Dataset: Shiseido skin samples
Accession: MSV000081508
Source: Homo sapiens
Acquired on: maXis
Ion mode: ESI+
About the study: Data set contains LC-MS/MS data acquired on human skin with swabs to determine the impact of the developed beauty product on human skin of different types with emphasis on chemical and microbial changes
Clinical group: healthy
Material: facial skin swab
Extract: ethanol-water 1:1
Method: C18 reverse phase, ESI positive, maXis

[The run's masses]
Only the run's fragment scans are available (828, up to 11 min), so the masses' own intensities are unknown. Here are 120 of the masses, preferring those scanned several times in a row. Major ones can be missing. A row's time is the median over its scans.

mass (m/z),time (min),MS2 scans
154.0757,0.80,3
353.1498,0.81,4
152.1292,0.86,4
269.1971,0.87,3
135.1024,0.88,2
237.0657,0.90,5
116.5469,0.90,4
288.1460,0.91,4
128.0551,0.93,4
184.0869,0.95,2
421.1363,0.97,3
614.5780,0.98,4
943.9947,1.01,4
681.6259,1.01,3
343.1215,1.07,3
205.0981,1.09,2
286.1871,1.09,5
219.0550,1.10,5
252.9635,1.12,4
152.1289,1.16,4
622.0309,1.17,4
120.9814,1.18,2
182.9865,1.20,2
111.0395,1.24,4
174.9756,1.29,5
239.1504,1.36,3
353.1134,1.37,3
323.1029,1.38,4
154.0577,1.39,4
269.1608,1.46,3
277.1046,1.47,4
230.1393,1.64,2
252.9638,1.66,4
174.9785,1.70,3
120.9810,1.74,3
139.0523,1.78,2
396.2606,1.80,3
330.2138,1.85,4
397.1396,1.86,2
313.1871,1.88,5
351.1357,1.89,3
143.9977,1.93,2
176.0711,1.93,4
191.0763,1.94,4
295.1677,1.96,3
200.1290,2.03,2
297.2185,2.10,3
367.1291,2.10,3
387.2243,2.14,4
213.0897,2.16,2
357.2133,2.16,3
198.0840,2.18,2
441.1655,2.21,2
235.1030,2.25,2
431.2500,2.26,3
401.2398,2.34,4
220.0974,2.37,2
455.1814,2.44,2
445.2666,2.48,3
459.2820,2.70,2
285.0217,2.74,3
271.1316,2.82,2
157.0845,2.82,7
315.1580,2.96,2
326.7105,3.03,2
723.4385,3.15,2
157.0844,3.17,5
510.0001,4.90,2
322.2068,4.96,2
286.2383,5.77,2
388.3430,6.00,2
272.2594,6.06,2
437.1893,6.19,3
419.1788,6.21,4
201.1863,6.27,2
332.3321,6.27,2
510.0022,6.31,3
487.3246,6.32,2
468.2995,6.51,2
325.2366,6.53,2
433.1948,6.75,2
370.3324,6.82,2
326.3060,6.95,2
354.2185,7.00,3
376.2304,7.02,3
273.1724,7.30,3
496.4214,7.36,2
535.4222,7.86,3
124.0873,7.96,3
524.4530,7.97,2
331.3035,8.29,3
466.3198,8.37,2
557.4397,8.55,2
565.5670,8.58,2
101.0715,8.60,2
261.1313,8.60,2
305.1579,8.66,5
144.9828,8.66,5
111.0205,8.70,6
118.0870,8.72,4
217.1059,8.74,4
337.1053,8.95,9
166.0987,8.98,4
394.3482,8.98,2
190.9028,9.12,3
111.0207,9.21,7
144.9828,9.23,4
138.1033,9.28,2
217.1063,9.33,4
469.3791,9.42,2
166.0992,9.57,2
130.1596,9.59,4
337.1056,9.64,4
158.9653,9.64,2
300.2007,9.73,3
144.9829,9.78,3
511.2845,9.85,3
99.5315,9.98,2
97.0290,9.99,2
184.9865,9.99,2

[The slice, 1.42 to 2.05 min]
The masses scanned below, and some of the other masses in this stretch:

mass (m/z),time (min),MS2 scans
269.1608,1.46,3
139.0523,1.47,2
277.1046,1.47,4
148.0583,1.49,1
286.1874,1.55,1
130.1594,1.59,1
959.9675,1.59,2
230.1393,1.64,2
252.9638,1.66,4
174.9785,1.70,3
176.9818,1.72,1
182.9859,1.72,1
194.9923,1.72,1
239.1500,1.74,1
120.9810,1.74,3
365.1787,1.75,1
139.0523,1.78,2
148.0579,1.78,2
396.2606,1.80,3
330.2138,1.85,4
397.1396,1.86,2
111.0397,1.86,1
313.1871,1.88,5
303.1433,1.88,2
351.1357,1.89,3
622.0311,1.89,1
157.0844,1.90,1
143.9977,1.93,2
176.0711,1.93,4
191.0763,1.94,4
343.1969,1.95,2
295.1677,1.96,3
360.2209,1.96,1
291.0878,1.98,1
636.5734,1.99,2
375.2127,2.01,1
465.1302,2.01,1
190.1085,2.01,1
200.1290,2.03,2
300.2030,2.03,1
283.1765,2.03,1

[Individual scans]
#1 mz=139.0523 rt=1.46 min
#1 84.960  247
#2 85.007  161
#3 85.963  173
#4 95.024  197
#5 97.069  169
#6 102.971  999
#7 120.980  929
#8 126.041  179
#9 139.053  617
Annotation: Reads as inorganic or metal-containing ion.

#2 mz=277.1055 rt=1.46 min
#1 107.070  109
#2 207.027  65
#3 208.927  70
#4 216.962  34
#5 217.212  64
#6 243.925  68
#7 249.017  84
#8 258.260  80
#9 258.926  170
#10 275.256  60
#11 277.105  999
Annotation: Tentative composition C10H22KO6+. This ion alone may not settle the call.

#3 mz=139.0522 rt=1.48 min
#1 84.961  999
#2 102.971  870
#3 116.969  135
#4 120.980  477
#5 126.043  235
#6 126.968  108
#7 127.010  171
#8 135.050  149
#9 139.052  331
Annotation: Reads as inorganic or metal-containing ion.

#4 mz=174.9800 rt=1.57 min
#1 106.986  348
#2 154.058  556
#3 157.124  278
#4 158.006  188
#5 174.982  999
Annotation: Reads as inorganic or metal-containing ion. This scan alone may not settle the call.

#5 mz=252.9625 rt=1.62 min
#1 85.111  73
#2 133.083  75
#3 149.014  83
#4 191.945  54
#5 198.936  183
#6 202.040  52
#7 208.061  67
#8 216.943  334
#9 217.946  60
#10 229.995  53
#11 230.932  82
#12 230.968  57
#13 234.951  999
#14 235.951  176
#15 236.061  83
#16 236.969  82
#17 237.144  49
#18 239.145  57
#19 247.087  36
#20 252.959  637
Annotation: Reads as inorganic or metal-containing ion.

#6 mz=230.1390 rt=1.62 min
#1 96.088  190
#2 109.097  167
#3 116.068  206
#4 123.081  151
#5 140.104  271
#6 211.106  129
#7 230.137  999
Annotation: Tentative composition C11H20NO4+. This scan alone may not settle the call.

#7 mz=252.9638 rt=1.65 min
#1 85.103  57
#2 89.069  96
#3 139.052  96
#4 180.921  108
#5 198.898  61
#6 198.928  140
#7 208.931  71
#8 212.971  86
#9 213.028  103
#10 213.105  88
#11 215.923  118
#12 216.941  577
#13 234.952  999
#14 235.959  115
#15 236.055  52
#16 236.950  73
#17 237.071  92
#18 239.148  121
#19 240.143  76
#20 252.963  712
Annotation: Reads as inorganic or metal-containing ion.

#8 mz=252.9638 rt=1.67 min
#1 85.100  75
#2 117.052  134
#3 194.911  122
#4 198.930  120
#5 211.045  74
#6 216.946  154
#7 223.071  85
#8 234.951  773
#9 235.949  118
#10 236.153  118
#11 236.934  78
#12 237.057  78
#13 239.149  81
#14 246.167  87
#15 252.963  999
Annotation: Reads as inorganic or metal-containing ion. This scan alone may not settle the call.

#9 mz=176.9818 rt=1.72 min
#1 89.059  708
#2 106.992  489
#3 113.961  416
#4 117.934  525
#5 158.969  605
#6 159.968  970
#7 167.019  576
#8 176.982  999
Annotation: Tentative composition C6H2NaO5+. This ion alone may not settle the call.

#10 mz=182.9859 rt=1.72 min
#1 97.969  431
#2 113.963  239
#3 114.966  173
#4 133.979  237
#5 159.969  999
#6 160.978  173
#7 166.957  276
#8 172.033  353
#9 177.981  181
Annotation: Reads as inorganic or metal-containing ion.

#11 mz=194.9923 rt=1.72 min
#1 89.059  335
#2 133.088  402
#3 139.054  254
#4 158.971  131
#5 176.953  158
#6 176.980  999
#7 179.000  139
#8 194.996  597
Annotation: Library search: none. No confident formula. Neutral losses: H2O to 176.980, 2 H2O to 158.971.

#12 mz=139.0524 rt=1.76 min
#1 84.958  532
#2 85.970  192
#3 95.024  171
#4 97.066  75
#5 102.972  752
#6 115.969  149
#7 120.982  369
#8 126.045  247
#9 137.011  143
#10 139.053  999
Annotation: Reads as inorganic or metal-containing ion.

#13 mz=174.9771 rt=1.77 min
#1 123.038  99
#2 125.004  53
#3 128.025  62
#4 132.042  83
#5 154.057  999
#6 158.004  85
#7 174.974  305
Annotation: Reads as inorganic or metal-containing ion. This scan alone may not settle the call.

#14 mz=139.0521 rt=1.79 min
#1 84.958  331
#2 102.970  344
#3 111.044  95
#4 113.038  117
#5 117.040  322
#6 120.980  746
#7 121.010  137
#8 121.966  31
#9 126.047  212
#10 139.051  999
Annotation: Reads as inorganic or metal-containing ion.

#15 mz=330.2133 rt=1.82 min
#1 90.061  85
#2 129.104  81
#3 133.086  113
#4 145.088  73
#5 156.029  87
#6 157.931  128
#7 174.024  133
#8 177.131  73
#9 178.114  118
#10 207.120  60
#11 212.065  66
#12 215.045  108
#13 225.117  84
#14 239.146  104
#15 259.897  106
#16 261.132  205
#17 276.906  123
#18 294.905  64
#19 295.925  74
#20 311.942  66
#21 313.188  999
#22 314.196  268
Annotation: Tentative composition C13H32NO8+. This ion alone may not settle the call.
Assigned peaks: 313.188 C13H29O8+ (loss of NH3); 174.024 C2H8NO8+; 145.088 C7H13O3+; 133.086 C6H13O3+

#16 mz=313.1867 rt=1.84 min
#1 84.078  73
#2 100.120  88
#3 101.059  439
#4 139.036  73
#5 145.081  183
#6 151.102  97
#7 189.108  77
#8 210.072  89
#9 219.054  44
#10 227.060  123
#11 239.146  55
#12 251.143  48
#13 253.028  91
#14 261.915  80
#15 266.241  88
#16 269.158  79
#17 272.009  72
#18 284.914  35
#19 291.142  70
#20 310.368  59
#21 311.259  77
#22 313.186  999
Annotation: Composition C13H29O8+; not identified further. This scan alone may not settle the call.

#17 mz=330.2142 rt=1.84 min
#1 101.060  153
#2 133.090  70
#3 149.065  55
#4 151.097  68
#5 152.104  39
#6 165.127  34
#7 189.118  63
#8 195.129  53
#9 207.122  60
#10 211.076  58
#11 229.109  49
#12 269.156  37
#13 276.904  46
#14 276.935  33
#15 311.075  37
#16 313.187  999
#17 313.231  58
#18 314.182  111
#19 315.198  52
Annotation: Tentative composition C13H32NO8+. This ion alone may not settle the call.
Assigned peaks: 314.182 C12H28NO8+ (loss of CH4); 313.187 C13H29O8+ (loss of NH3); 151.097 C6H15O4+; 101.060 C5H9O2+

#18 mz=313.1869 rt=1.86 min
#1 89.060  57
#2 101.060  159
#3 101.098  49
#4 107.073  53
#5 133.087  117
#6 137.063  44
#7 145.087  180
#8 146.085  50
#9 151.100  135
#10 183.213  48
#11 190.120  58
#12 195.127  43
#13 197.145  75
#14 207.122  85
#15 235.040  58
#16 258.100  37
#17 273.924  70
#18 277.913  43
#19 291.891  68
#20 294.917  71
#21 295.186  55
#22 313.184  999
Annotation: Composition C13H29O8+; not identified further. This scan alone may not settle the call.

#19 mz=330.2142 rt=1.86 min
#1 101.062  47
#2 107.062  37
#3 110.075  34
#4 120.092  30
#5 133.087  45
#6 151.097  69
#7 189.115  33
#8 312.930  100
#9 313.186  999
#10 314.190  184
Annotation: Tentative composition C13H32NO8+. This ion alone may not settle the call.
Assigned peaks: 313.186 C13H29O8+ (loss of NH3); 151.097 C6H15O4+; 133.087 C6H13O3+; 101.062 C5H9O2+

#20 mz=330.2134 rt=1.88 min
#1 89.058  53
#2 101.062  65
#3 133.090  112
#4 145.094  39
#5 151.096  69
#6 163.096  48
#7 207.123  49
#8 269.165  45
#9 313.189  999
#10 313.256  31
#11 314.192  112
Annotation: Tentative composition C13H32NO8+. This ion alone may not settle the call.
Assigned peaks: 313.189 C13H29O8+ (loss of NH3); 163.096 C7H15O4+; 151.096 C6H15O4+; 89.058 C4H9O2+

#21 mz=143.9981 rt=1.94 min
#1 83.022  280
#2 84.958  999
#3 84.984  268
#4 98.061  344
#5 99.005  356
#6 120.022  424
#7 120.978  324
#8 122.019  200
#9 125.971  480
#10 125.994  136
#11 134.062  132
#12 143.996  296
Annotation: Tentative composition C3H8Cl2NO+. This scan alone may not settle the call. Much of the strong signal is not assigned to this ion.

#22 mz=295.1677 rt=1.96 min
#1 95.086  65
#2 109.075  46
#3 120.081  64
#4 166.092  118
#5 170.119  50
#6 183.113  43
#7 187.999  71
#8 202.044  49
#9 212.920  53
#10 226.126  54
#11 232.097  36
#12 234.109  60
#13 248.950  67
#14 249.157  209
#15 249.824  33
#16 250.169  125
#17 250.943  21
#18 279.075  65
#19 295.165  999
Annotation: Ion C15H23N2O4+, likely [M+H]+ of C15H22N2O4; structure open. This scan alone may not settle the call.
Assigned peaks: 295.165 precursor; 249.157 C14H21N2O2+ (loss of CH2O2); 232.097 C13H14NO3+; 183.113 C9H15N2O2+; 170.119 C9H16NO2+; 120.081 C8H10N+; 109.075 C6H9N2+; 95.086 C7H11+

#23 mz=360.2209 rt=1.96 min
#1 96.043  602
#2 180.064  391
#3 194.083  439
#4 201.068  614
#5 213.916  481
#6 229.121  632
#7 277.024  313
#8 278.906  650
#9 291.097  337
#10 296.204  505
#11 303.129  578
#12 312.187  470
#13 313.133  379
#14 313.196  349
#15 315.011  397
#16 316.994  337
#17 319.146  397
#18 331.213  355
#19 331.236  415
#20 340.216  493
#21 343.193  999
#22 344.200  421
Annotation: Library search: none. No confident formula. Neutral losses: NH3 to 343.193, HF to 340.216, CH2O2 + H2O to 296.204.

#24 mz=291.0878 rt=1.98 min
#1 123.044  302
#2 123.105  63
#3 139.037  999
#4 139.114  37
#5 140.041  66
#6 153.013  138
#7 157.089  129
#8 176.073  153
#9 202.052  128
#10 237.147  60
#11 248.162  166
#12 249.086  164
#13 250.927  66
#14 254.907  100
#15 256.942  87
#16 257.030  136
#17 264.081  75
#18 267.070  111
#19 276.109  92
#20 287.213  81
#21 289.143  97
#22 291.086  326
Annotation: Ion C15H15O6+, likely [M+H]+ of C15H14O6; structure open. Much of the strong signal is not assigned to this ion.

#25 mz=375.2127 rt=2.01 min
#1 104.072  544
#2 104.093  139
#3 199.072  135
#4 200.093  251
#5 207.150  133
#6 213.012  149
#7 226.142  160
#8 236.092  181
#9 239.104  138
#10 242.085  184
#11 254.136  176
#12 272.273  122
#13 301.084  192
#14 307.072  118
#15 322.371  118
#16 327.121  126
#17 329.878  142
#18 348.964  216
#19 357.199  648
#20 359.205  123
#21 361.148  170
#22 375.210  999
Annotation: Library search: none. Candidate ion formulas, none certain: C17H31N2O7+ 0.43. Fragments with one fitting formula: 104.072 C4H10NO2+.

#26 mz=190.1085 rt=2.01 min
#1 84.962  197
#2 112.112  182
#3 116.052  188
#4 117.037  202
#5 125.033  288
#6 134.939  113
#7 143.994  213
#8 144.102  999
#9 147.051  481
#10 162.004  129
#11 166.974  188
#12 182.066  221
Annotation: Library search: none. No confident formula. Neutral losses: CH2O2 to 144.102. Fragments with one fitting formula: 112.112 C7H14N+.

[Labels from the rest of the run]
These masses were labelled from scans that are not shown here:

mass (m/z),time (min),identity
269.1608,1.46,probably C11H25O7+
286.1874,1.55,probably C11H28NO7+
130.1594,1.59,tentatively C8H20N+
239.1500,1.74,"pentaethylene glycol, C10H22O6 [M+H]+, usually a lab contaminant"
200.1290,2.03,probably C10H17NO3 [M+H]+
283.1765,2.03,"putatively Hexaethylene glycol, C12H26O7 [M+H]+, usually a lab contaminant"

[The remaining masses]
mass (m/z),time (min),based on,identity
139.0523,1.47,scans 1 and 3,probably an inorganic or metal-containing ion
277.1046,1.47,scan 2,tentatively C10H22KO6+
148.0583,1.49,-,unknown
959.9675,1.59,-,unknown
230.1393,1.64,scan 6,tentatively C11H20NO4+
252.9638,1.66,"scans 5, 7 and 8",probably an inorganic or metal-containing ion
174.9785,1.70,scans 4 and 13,probably an inorganic or metal-containing ion
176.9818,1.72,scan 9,tentatively C6H2NaO5+
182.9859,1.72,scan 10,probably an inorganic or metal-containing ion
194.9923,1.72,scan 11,unknown
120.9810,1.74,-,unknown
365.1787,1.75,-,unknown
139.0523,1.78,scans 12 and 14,"probably an inorganic or metal-containing ion, in a PEG-type series, so probably a contaminant"
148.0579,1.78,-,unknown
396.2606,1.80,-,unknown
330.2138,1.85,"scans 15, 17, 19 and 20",tentatively C13H32NO8+
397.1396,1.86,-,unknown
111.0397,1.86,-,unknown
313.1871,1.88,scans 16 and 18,probably C13H29O8+
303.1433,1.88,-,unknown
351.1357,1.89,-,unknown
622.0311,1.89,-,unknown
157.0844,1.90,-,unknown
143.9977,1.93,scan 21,tentatively C3H8Cl2NO+ (the spectrum may be mixed)
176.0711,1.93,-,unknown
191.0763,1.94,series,"likely an ethoxylated polymer, one of a series 44.026 Da apart in neutral mass"
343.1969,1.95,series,"likely an ethoxylated polymer, one of a series 44.026 Da apart in neutral mass"
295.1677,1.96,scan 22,probably C15H22N2O4 [M+H]+
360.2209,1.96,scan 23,unknown
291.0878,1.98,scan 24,probably C15H14O6 [M+H]+ (the spectrum may be mixed)
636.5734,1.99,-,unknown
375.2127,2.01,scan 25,unknown
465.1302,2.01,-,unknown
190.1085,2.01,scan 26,unknown
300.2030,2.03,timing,"probably [M+NH4]+ of the molecule that gives 283.1765 (putatively Hexaethylene glycol), usually a lab contaminant"

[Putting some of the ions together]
- At 2.03 min, 2 masses probably come from one molecule, putatively Hexaethylene glycol (C12H26O7), usually a lab contaminant: 283.1765 [M+H]+ and 300.2030 [M+NH4]+.